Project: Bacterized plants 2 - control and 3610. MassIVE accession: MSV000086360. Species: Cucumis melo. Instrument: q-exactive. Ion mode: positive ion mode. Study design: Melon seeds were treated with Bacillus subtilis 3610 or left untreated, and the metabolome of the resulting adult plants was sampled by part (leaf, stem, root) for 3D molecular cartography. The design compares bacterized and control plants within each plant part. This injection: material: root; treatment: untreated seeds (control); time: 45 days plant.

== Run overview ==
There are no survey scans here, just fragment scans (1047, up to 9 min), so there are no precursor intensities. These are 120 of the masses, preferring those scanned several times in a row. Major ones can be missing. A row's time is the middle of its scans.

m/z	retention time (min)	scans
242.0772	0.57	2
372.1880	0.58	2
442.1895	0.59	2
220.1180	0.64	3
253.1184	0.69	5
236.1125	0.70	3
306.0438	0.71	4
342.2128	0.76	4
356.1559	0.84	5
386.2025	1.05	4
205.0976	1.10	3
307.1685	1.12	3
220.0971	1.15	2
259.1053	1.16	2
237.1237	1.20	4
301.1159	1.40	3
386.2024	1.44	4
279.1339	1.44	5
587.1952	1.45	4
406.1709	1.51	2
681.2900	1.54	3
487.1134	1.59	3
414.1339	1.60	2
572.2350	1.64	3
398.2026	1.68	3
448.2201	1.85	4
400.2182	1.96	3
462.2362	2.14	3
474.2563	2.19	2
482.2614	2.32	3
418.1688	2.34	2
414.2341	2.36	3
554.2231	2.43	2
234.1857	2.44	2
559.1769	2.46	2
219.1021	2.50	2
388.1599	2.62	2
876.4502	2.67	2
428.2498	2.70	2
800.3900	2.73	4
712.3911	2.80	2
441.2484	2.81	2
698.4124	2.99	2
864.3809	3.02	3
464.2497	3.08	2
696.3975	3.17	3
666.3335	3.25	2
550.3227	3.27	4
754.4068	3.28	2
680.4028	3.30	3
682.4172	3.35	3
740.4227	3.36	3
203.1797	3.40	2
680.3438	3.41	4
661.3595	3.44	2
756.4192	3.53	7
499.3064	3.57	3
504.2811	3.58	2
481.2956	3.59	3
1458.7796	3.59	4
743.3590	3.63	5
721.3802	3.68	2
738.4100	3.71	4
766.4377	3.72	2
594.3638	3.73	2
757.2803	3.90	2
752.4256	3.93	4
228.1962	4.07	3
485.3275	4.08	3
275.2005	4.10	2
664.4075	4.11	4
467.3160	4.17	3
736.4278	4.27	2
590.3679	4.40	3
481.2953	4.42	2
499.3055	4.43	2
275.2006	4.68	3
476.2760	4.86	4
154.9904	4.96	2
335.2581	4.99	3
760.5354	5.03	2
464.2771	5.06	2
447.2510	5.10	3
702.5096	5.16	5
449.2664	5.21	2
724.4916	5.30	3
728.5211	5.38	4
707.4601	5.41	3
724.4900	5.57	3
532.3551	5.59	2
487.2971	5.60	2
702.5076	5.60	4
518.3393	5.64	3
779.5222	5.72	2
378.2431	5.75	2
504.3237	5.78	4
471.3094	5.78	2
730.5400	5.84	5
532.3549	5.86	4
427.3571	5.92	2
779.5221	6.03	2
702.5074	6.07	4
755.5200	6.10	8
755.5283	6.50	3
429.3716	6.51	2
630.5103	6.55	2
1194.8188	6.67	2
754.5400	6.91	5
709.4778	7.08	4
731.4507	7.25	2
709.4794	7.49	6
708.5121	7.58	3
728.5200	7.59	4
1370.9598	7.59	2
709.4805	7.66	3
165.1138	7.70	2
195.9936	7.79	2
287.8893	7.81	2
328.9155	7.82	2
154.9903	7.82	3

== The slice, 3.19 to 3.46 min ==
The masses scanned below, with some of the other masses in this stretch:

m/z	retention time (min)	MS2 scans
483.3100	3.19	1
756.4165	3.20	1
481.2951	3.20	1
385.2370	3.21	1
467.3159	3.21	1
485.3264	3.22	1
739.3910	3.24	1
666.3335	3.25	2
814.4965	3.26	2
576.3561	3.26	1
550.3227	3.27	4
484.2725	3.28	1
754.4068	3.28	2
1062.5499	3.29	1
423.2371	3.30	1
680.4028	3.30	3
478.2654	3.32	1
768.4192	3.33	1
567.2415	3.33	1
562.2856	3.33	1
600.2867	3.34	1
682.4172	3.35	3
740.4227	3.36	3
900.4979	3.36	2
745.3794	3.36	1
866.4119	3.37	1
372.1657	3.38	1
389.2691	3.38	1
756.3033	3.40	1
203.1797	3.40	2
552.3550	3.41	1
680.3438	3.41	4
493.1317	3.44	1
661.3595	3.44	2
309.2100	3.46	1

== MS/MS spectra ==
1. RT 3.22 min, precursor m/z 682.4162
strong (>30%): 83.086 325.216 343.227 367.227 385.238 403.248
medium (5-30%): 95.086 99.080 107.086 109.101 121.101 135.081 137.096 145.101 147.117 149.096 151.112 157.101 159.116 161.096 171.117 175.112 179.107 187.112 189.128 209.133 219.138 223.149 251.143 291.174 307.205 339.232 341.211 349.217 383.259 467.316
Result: Likely formula C36H56O11 ([M+NH4]+, ion C36H60NO11+). Likely class: Steroids and steroid derivatives.
Peak formulas, by exact mass: m/z 403.248 C24H35O5+; m/z 385.238 C24H33O4+; m/z 383.259 C25H35O3+; m/z 367.227 C24H31O3+; m/z 349.217 C24H29O2+; m/z 343.227 C22H31O3+; m/z 341.211 C22H29O3+; m/z 339.232 C23H31O2+; m/z 325.216 C22H29O2+; m/z 307.205 C22H27O+; m/z 291.174 C21H23O+; m/z 251.143 C18H19O+; m/z 223.149 C17H19+; m/z 219.138 C14H19O2+; m/z 209.133 C16H17+; m/z 189.128 C13H17O+; m/z 187.112 C13H15O+; m/z 179.107 C11H15O2+; m/z 175.112 C12H15O+; m/z 171.117 C13H15+; m/z 161.096 C11H13O+; m/z 159.116 C12H15+; m/z 157.101 C12H13+; m/z 151.112 C10H15O+; m/z 149.096 C10H13O+; m/z 147.117 C11H15+; m/z 145.101 C11H13+; m/z 137.096 C9H13O+; m/z 135.081 C9H11O+; m/z 121.101 C9H13+; m/z 109.101 C8H13+; m/z 107.086 C8H11+; m/z 99.080 C6H11O+; m/z 95.086 C7H11+; m/z 83.086 C6H11+

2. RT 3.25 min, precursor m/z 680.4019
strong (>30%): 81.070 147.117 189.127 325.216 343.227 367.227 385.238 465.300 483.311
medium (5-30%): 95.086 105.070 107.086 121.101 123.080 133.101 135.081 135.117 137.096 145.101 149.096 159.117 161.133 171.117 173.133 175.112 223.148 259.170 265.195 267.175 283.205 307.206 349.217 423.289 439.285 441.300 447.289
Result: Likely formula C36H54O11 ([M+NH4]+, ion C36H58NO11+). Likely class: Steroids and steroid derivatives.
Peak formulas, by exact mass: m/z 483.311 C30H43O5+; m/z 441.300 C28H41O4+; m/z 439.285 C28H39O4+; m/z 423.289 C28H39O3+; m/z 385.238 C24H33O4+; m/z 367.227 C24H31O3+; m/z 349.217 C24H29O2+; m/z 343.227 C22H31O3+; m/z 325.216 C22H29O2+; m/z 307.206 C22H27O+; m/z 283.205 C20H27O+; m/z 267.175 C19H23O+; m/z 265.195 C20H25+; m/z 259.170 C17H23O2+; m/z 223.148 C17H19+; m/z 189.127 C13H17O+; m/z 175.112 C12H15O+; m/z 173.133 C13H17+; m/z 171.117 C13H15+; m/z 161.133 C12H17+; m/z 159.117 C12H15+; m/z 149.096 C10H13O+; m/z 147.117 C11H15+; m/z 145.101 C11H13+; m/z 137.096 C9H13O+; m/z 135.117 C10H15+; m/z 135.081 C9H11O+; m/z 133.101 C10H13+; m/z 123.080 C8H11O+; m/z 121.101 C9H13+; m/z 107.086 C8H11+; m/z 105.070 C8H9+; m/z 95.086 C7H11+; m/z 81.070 C6H9+

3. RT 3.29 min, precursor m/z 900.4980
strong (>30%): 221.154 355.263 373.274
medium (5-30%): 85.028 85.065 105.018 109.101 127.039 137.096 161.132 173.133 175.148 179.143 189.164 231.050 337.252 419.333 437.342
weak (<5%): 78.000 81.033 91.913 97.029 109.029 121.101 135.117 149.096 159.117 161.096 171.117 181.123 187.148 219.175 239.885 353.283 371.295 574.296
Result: Likely formula C45H70O17 ([M+NH4]+, ion C45H74NO17+).
Peak formulas, by exact mass: m/z 437.342 C30H45O2+; m/z 419.333 C30H43O+; m/z 373.274 C24H37O3+; m/z 371.295 C25H39O2+; m/z 355.263 C24H35O2+; m/z 337.252 C24H33O+; m/z 231.050 C9H11O7+; m/z 221.154 C14H21O2+; m/z 189.164 C14H21+; m/z 187.148 C14H19+; m/z 179.143 C12H19O+; m/z 175.148 C13H19+; m/z 173.133 C13H17+; m/z 161.132 C12H17+; m/z 159.117 C12H15+; m/z 149.096 C10H13O+; m/z 137.096 C9H13O+; m/z 135.117 C10H15+; m/z 127.039 C6H7O3+; m/z 109.101 C8H13+; m/z 109.029 C6H5O2+; m/z 105.018 C3H5O4+; m/z 97.029 C5H5O2+; m/z 85.065 C5H9O+; m/z 85.028 C4H5O2+

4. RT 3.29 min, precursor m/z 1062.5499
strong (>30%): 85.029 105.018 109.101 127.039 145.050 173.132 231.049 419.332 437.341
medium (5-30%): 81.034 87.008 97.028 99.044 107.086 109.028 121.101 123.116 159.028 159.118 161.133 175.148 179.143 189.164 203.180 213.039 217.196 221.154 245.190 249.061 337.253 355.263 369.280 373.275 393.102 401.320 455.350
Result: Likely formula C51H80O22 ([M+NH4]+, ion C51H84NO22+). Likely class: Prenol lipids.
Peak formulas, by exact mass: m/z 455.350 C30H47O3+; m/z 437.341 C30H45O2+; m/z 419.332 C30H43O+; m/z 401.320 C30H41+; m/z 393.102 C15H21O12+; m/z 373.275 C24H37O3+; m/z 369.280 C25H37O2+; m/z 355.263 C24H35O2+; m/z 337.253 C24H33O+; m/z 249.061 C9H13O8+; m/z 245.190 C17H25O+; m/z 231.049 C9H11O7+; m/z 221.154 C14H21O2+; m/z 217.196 C16H25+; m/z 213.039 C9H9O6+; m/z 203.180 C15H23+; m/z 189.164 C14H21+; m/z 179.143 C12H19O+; m/z 175.148 C13H19+; m/z 173.132 C13H17+; m/z 161.133 C12H17+; m/z 159.118 C12H15+; m/z 159.028 C6H7O5+; m/z 145.050 C6H9O4+; m/z 127.039 C6H7O3+; m/z 123.116 C9H15+; m/z 121.101 C9H13+; m/z 109.101 C8H13+; m/z 109.028 C6H5O2+; m/z 107.086 C8H11+; m/z 105.018 C3H5O4+; m/z 99.044 C5H7O2+; m/z 97.028 C5H5O2+; m/z 87.008 C3H3O3+; m/z 85.029 C4H5O2+; m/z 81.034 C5H5O+

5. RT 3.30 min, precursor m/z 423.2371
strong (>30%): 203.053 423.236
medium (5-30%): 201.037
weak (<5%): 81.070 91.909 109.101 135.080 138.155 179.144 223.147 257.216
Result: Likely formula C21H36O7 ([M+Na]+, ion C21H36NaO7+).
Peak formulas, by exact mass: m/z 423.236 precursor; m/z 203.053 C6H12NaO6+; m/z 201.037 C6H10NaO6+
Possible structures for C21H36O7 [M+Na]+ (probability): C=CC(C)(CCC=C(C)C(O)CC=C(C)C)OC1OC(CO)C(O)C(O)C1O, p=0.10; not listed, p=0.90

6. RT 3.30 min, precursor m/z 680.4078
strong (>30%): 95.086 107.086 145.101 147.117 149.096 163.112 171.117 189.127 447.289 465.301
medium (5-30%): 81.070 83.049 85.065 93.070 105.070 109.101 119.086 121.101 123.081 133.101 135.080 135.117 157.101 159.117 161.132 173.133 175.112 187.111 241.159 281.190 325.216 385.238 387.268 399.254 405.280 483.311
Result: Small ions: 173.133 C13H17+, 171.117 C13H15+, 163.112 C11H15O+, 161.132 C12H17+, 159.117 C12H15+, 157.101 C12H13+, 149.096 C10H13O+, 147.117 C11H15+, 145.101 C11H13+, 135.117 C10H15+, 133.101 C10H13+, 123.081 C8H11O+, 121.101 C9H13+, 119.086 C9H11+, 109.101 C8H13+, 107.086 C8H11+, 105.070 C8H9+, 95.086 C7H11+, 93.070 C7H9+, 85.065 C5H9O+, 83.049 C5H7O+, 81.070 C6H9+. Candidate ion formulas, none certain: C40H59NO6P+, score 0.10.

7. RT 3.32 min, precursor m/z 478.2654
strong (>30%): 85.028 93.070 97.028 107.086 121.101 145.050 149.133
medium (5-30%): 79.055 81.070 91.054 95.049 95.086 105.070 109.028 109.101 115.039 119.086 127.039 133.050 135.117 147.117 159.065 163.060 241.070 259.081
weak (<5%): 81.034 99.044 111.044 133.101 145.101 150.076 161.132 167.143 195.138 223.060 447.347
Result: Level 3: related to the [M+NH4]+ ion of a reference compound, CC1(C)C2CC=C(COC3OC(COC4OCC(O)(CO)C4O)C(O)C(O)C3O)C1C2, with +CH2 (+14.0157 Da). That gives C22H36O10 ([M+NH4]+). The formula is firmer than the structure.
Peak formulas, by exact mass: m/z 163.060 C6H11O5+; m/z 161.132 C12H17+; m/z 159.065 C7H11O4+; m/z 150.076 C5H12NO4+; m/z 149.133 C11H17+; m/z 147.117 C11H15+; m/z 145.050 C6H9O4+; m/z 135.117 C10H15+; m/z 133.101 C10H13+; m/z 133.050 C5H9O4+; m/z 127.039 C6H7O3+; m/z 121.101 C9H13+; m/z 119.086 C9H11+; m/z 115.039 C5H7O3+; m/z 111.044 C6H7O2+; m/z 109.101 C8H13+; m/z 109.028 C6H5O2+; m/z 107.086 C8H11+; m/z 105.070 C8H9+; m/z 99.044 C5H7O2+; m/z 97.028 C5H5O2+; m/z 95.086 C7H11+; m/z 95.049 C6H7O+; m/z 93.070 C7H9+; m/z 91.054 C7H7+; m/z 85.028 C4H5O2+; m/z 81.070 C6H9+; m/z 81.034 C5H5O+; m/z 79.055 C6H7+

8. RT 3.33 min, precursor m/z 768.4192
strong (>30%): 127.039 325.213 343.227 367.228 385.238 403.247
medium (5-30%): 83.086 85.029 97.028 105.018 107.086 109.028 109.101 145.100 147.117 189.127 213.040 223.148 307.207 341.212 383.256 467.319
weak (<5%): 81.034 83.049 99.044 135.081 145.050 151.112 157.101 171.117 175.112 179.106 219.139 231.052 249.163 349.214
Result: Small ions: 147.117 C11H15+, 145.100 C11H13+, 127.039 C6H7O3+, 109.101 C8H13+, 107.086 C8H11+, 105.018 C3H5O4+, 85.029 C4H5O2+, 83.086 C6H11+.

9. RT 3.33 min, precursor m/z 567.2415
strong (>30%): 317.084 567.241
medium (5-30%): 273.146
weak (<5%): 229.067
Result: Likely formula C26H40O12 ([M+Na]+, ion C26H40NaO12+).
Peak formulas, by exact mass: m/z 567.241 precursor; m/z 317.084 C11H18NaO9+; m/z 273.146 C15H22NaO3+

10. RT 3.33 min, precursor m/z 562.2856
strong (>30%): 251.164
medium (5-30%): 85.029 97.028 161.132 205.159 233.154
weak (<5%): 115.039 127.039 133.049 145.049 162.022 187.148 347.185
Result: Elutes with scan 9, and the two masses fit one molecule, C26H40O12, as [M+Na]+ there and [M+NH4]+ here. The ion is then C26H44NO12+.
Peak formulas, by exact mass: m/z 251.164 C15H23O3+; m/z 233.154 C15H21O2+; m/z 205.159 C14H21O+; m/z 187.148 C14H19+; m/z 161.132 C12H17+; m/z 97.028 C5H5O2+; m/z 85.029 C4H5O2+

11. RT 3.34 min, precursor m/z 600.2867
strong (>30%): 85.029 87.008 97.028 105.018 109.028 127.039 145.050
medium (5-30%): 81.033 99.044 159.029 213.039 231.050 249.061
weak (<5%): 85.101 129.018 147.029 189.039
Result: Likely formula C25H42O15 ([M+NH4]+, ion C25H46NO15+).
Peak formulas, by exact mass: m/z 249.061 C9H13O8+; m/z 231.050 C9H11O7+; m/z 213.039 C9H9O6+; m/z 159.029 C6H7O5+; m/z 147.029 C5H7O5+; m/z 145.050 C6H9O4+; m/z 127.039 C6H7O3+; m/z 109.028 C6H5O2+; m/z 105.018 C3H5O4+; m/z 99.044 C5H7O2+; m/z 97.028 C5H5O2+; m/z 87.008 C3H3O3+; m/z 85.029 C4H5O2+; m/z 81.033 C5H5O+

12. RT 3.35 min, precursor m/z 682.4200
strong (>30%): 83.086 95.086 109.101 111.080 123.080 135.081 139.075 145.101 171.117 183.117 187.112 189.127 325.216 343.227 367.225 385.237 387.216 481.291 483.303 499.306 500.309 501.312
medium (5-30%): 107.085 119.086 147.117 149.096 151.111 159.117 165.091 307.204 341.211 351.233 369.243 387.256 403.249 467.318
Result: Tentative composition C36H60NO11+. This scan alone may not settle the call.
Peak formulas, by exact mass: m/z 403.249 C24H35O5+; m/z 387.216 C23H31O5+; m/z 385.237 C24H33O4+; m/z 369.243 C24H33O3+; m/z 351.233 C24H31O2+; m/z 343.227 C22H31O3+; m/z 341.211 C22H29O3+; m/z 325.216 C22H29O2+; m/z 307.204 C22H27O+; m/z 189.127 C13H17O+; m/z 187.112 C13H15O+; m/z 183.117 C14H15+; m/z 171.117 C13H15+; m/z 165.091 C10H13O2+; m/z 159.117 C12H15+; m/z 151.111 C10H15O+; m/z 149.096 C10H13O+; m/z 147.117 C11H15+; m/z 145.101 C11H13+; m/z 139.075 C8H11O2+; m/z 135.081 C9H11O+; m/z 123.080 C8H11O+; m/z 119.086 C9H11+; m/z 111.080 C7H11O+; m/z 109.101 C8H13+; m/z 107.085 C8H11+; m/z 95.086 C7H11+; m/z 83.086 C6H11+

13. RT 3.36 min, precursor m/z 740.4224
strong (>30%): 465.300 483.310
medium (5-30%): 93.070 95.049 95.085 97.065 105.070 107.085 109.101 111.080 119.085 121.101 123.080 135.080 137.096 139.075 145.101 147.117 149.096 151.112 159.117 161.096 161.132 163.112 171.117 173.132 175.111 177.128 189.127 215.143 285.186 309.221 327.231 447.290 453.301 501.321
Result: Likely formula C38H58O13 ([M+NH4]+, ion C38H62NO13+). Likely class: Steroids and steroid derivatives.
Peak formulas, by exact mass: m/z 501.321 C30H45O6+; m/z 483.310 C30H43O5+; m/z 453.301 C29H41O4+; m/z 327.231 C22H31O2+; m/z 309.221 C22H29O+; m/z 285.186 C19H25O2+; m/z 215.143 C15H19O+; m/z 189.127 C13H17O+; m/z 177.128 C12H17O+; m/z 175.111 C12H15O+; m/z 173.132 C13H17+; m/z 171.117 C13H15+; m/z 163.112 C11H15O+; m/z 161.132 C12H17+; m/z 161.096 C11H13O+; m/z 159.117 C12H15+; m/z 151.112 C10H15O+; m/z 149.096 C10H13O+; m/z 147.117 C11H15+; m/z 145.101 C11H13+; m/z 139.075 C8H11O2+; m/z 137.096 C9H13O+; m/z 135.080 C9H11O+; m/z 123.080 C8H11O+; m/z 121.101 C9H13+; m/z 119.085 C9H11+; m/z 111.080 C7H11O+; m/z 109.101 C8H13+; m/z 107.085 C8H11+; m/z 105.070 C8H9+; m/z 97.065 C6H9O+; m/z 95.085 C7H11+; m/z 95.049 C6H7O+; m/z 93.070 C7H9+
Possible structures for C38H58O13 [M+NH4]+ (probability): CC(=O)OC(C)(C)C=CC(=O)C(C)(O)C1C(O)CC2(C)C3CC=C4C(CC(OC5OC(CO)C(O)C(O)C5O)C(O)C4(C)C)C3(C)C(=O)CC12C, p=0.20; not listed, p=0.80

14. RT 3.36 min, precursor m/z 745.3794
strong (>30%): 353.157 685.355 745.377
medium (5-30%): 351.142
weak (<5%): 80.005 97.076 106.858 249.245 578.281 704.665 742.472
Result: Comes out with scan 13, and the two masses fit one molecule, C38H58O13, as [M+NH4]+ there and [M+Na]+ here. [M+Na]+ of C38H58O13; a weak lead is CC(=O)OC(C)(C)C=CC(=O)C(C)(O)C1C(O)CC2(C)C3CC=C4C(CC(OC5OC(CO)C(O)C(O)C5O)C(O)C4(C)C)C3(C)C(=O)CC12C or something close to it. Likely class: Steroids and steroid derivatives.
Peak formulas, by exact mass: m/z 745.377 precursor; m/z 685.355 C36H54NaO11+ loss of C2H4O2; m/z 353.157 C16H26NaO7+; m/z 351.142 C16H24NaO7+
Possible structures for C38H58O13 [M+Na]+ (probability): CC(=O)OC(C)(C)C=CC(=O)C(C)(O)C1C(O)CC2(C)C3CC=C4C(CC(OC5OC(CO)C(O)C(O)C5O)C(O)C4(C)C)C3(C)C(=O)CC12C, p=0.37; CC(=O)OC(C)(C)C=CC(=O)C(C)(O)C1C(O)CC2(C)C3CC=C4C(CC(O)C(OC5OC(CO)C(O)C(O)C5O)C4(C)C)C3(C)C(=O)CC12C (in silico), p=0.04; not listed, p=0.59

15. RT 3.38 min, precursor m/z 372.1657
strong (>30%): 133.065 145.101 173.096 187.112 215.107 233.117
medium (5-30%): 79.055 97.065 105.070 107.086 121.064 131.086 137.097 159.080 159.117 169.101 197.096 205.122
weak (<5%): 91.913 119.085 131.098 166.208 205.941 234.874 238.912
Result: Likely formula C17H22O8 ([M+NH4]+, ion C17H26NO8+).
Peak formulas, by exact mass: m/z 233.117 C14H17O3+; m/z 215.107 C14H15O2+; m/z 205.122 C13H17O2+; m/z 197.096 C14H13O+; m/z 187.112 C13H15O+; m/z 173.096 C12H13O+; m/z 169.101 C13H13+; m/z 159.117 C12H15+; m/z 159.080 C11H11O+; m/z 145.101 C11H13+; m/z 137.097 C9H13O+; m/z 133.065 C9H9O+; m/z 131.086 C10H11+; m/z 121.064 C8H9O+; m/z 119.085 C9H11+; m/z 107.086 C8H11+; m/z 105.070 C8H9+; m/z 97.065 C6H9O+; m/z 79.055 C6H7+

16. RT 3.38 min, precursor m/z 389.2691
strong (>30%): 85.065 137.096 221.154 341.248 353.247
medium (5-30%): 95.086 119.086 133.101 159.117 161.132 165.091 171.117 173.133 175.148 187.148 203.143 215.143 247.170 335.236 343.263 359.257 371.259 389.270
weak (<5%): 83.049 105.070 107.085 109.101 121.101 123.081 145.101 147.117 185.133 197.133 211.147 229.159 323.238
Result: Ion formula C24H37O4+; adduct and structure open.
Peak formulas, by exact mass: m/z 389.270 precursor; m/z 371.259 C24H35O3+ loss of H2O; m/z 359.257 C23H35O3+ loss of CH2O; m/z 353.247 C24H33O2+ loss of 2 H2O; m/z 343.263 C23H35O2+ loss of CH2O2; m/z 341.248 C23H33O2+ loss of CH4O2; m/z 335.236 C24H31O+ loss of 3 H2O; m/z 247.170 C16H23O2+; m/z 221.154 C14H21O2+; m/z 215.143 C15H19O+; m/z 203.143 C14H19O+; m/z 187.148 C14H19+; m/z 175.148 C13H19+; m/z 173.133 C13H17+; m/z 171.117 C13H15+; m/z 165.091 C10H13O2+; m/z 161.132 C12H17+; m/z 159.117 C12H15+; m/z 137.096 C9H13O+; m/z 133.101 C10H13+; m/z 119.086 C9H11+; m/z 95.086 C7H11+; m/z 85.065 C5H9O+

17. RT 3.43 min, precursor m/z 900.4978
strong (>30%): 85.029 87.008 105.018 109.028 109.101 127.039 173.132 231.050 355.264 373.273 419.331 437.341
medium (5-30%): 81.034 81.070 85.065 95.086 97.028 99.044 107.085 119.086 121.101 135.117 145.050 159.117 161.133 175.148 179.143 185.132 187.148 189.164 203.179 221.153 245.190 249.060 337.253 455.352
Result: Likely formula C45H70O17 ([M+NH4]+, ion C45H74NO17+).
Peak formulas, by exact mass: m/z 455.352 C30H47O3+; m/z 437.341 C30H45O2+; m/z 419.331 C30H43O+; m/z 373.273 C24H37O3+; m/z 355.264 C24H35O2+; m/z 337.253 C24H33O+; m/z 249.060 C9H13O8+; m/z 245.190 C17H25O+; m/z 231.050 C9H11O7+; m/z 221.153 C14H21O2+; m/z 203.179 C15H23+; m/z 189.164 C14H21+; m/z 187.148 C14H19+; m/z 185.132 C14H17+; m/z 179.143 C12H19O+; m/z 175.148 C13H19+; m/z 173.132 C13H17+; m/z 161.133 C12H17+; m/z 159.117 C12H15+; m/z 145.050 C6H9O4+; m/z 135.117 C10H15+; m/z 127.039 C6H7O3+; m/z 121.101 C9H13+; m/z 119.086 C9H11+; m/z 109.101 C8H13+; m/z 109.028 C6H5O2+; m/z 107.085 C8H11+; m/z 105.018 C3H5O4+; m/z 99.044 C5H7O2+; m/z 97.028 C5H5O2+; m/z 95.086 C7H11+; m/z 87.008 C3H3O3+; m/z 85.065 C5H9O+; m/z 85.029 C4H5O2+; m/z 81.070 C6H9+; m/z 81.034 C5H5O+

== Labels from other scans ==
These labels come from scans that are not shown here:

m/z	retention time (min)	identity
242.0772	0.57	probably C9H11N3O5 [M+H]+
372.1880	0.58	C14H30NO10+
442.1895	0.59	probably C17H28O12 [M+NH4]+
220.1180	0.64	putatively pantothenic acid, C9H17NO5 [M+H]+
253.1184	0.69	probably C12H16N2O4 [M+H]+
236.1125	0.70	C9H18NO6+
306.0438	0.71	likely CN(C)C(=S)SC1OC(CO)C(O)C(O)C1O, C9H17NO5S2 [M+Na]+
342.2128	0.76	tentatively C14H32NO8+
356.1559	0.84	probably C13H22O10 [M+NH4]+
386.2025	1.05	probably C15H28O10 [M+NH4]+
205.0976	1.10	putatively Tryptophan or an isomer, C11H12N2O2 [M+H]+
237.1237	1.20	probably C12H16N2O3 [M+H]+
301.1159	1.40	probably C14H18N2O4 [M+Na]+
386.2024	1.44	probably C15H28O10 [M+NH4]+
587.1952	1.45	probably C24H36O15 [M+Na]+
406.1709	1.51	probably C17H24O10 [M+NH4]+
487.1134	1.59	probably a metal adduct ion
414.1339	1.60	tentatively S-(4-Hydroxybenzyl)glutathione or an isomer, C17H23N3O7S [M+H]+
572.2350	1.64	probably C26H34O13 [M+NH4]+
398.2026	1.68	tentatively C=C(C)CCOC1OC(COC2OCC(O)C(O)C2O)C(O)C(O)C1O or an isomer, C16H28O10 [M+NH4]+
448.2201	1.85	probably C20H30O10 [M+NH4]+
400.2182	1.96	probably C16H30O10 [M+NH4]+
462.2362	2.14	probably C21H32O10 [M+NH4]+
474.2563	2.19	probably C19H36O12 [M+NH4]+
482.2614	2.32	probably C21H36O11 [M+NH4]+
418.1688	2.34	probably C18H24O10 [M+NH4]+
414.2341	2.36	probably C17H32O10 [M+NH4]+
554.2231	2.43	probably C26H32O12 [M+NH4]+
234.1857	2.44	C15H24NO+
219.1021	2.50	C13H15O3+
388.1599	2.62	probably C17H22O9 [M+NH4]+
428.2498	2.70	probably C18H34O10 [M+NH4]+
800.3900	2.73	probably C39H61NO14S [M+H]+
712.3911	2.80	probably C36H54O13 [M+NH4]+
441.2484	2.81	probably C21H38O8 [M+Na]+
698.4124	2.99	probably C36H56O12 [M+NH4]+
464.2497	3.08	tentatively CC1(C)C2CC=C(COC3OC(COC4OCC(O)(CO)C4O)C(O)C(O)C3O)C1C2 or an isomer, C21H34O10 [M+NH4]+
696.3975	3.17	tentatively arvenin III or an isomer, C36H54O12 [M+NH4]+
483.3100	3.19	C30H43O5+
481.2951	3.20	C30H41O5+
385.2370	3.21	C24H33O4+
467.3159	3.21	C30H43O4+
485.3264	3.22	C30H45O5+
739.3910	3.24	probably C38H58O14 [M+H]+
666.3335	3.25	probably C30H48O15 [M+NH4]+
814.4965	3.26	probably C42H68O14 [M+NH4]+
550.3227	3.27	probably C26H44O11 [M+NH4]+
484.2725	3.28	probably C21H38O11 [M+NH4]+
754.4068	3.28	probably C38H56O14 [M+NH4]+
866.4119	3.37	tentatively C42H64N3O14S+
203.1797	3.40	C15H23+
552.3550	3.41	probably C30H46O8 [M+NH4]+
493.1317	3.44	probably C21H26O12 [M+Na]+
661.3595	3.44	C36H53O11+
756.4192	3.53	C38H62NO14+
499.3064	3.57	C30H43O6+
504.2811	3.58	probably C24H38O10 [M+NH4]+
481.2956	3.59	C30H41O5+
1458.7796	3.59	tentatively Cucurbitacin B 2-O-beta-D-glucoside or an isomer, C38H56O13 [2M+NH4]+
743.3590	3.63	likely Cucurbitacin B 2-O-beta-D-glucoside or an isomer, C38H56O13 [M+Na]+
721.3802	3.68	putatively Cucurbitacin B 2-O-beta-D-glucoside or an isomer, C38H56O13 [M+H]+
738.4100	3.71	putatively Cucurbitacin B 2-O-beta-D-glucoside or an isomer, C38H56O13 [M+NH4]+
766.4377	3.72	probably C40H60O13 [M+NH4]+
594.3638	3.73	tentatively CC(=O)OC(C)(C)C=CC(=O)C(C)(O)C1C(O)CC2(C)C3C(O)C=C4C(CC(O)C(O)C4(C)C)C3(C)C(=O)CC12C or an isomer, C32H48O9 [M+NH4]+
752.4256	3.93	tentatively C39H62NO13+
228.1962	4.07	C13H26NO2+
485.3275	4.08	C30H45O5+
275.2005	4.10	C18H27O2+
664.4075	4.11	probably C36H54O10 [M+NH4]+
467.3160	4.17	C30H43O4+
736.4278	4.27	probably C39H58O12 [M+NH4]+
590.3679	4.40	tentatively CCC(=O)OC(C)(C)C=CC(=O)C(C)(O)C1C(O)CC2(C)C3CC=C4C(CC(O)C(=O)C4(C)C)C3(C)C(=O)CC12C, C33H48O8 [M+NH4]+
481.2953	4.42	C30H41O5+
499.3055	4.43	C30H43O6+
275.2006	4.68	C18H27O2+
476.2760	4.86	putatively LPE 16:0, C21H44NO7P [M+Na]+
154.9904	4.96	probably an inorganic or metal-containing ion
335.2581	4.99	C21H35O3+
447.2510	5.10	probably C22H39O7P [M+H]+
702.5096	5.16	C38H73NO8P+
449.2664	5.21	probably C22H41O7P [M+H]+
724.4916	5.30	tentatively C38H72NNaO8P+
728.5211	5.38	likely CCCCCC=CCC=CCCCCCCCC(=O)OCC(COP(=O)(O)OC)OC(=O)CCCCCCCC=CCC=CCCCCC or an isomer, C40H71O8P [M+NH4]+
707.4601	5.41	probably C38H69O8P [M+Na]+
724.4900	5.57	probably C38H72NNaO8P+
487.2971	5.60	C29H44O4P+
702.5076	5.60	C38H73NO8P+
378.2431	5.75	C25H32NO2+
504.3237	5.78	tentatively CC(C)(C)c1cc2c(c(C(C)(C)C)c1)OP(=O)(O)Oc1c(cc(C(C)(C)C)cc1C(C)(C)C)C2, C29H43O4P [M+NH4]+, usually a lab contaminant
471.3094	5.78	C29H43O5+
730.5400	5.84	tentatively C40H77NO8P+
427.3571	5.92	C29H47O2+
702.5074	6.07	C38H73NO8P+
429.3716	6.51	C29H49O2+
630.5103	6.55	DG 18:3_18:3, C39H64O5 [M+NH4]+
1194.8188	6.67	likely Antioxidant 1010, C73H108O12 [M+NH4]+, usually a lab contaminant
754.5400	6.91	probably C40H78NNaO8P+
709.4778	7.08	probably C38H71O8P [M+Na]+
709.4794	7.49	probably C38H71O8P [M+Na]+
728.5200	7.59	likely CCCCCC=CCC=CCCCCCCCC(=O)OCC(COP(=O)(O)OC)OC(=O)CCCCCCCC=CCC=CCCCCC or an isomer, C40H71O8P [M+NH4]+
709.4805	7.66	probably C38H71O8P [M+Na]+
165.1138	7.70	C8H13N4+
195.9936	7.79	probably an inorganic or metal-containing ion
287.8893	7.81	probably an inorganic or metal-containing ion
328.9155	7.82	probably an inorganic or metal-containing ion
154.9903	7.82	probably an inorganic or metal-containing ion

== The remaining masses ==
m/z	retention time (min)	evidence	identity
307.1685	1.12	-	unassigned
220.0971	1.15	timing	probably [M+H-NH3]+ of the molecule that gives 237.1237 (C12H16N2O3)
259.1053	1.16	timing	probably [M+Na]+ of the molecule that gives 237.1237 (C12H16N2O3)
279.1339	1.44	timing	probably [M+H]+ of the molecule that gives 301.1159 (C14H18N2O4)
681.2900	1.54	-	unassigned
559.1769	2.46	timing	probably [M+Na]+ of the molecule that gives 554.2231 (C26H32O12)
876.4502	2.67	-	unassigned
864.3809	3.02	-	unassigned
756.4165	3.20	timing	probably [M+NH4]+ of the molecule that gives 739.3910 (C38H58O14)
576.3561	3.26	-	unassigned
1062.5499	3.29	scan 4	probably C51H80O22 [M+NH4]+
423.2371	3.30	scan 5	probably C21H36O7 [M+Na]+
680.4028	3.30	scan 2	probably C36H54O11 [M+NH4]+
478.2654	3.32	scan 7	probably C22H36O10 [M+NH4]+
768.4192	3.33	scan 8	unassigned
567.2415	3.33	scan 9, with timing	probably [M+Na]+ of the molecule that gives 562.2856 (C26H40O12)
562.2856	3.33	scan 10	probably C26H40O12 [M+NH4]+
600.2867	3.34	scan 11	probably C25H42O15 [M+NH4]+
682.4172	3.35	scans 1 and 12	probably C36H56O11 [M+NH4]+
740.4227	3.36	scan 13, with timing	probably [M+NH4]+ of the molecule that gives 745.3794 (C38H58O13)
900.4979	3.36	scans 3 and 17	probably C45H70O17 [M+NH4]+
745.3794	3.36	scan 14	tentatively CC(=O)OC(C)(C)C=CC(=O)C(C)(O)C1C(O)CC2(C)C3CC=C4C(CC(OC5OC(CO)C(O)C(O)C5O)C(O)C4(C)C)C3(C)C(=O)CC12C or an isomer, C38H58O13 [M+Na]+
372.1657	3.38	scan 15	probably C17H22O8 [M+NH4]+
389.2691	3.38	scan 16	C24H37O4+
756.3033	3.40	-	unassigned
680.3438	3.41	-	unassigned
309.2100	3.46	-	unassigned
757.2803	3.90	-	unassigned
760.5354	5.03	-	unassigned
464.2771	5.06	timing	probably [M+NH4]+ of the molecule that gives 447.2510 (C22H39O7P)
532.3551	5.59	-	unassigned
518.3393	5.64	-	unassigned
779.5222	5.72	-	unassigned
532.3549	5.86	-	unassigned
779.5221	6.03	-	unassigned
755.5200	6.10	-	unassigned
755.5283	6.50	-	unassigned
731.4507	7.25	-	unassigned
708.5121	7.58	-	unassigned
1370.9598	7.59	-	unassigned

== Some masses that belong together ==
- At 1.20 min, 3 masses probably come from one molecule, C12H16N2O3: 237.1237 [M+H]+, 259.1053 [M+Na]+ and 220.0971 [M+H-NH3]+.
- At 1.40 min, 2 masses probably come from one molecule, C14H18N2O4: 301.1159 [M+Na]+ and 279.1339 [M+H]+.
- At 2.43 min, 2 masses probably come from one molecule, C26H32O12: 554.2231 [M+NH4]+ and 559.1769 [M+Na]+.
- At 3.24 min, 2 masses probably come from one molecule, C38H58O14: 739.3910 [M+H]+ and 756.4165 [M+NH4]+.
- At 3.33 min, 2 masses probably come from one molecule, C26H40O12: 562.2856 [M+NH4]+ and 567.2415 [M+Na]+.
- At 3.36 min, 2 masses probably come from one molecule, tentatively CC(=O)OC(C)(C)C=CC(=O)C(C)(O)C1C(O)CC2(C)C3CC=C4C(CC(OC5OC(CO)C(O)C(O)C5O)C(O)C4(C)C)C3(C)C(=O)CC12C or an isomer (C38H58O13): 745.3794 [M+Na]+ and 740.4227 [M+NH4]+.
- At 5.10 min, 2 masses probably come from one molecule, C22H39O7P: 447.2510 [M+H]+ and 464.2771 [M+NH4]+.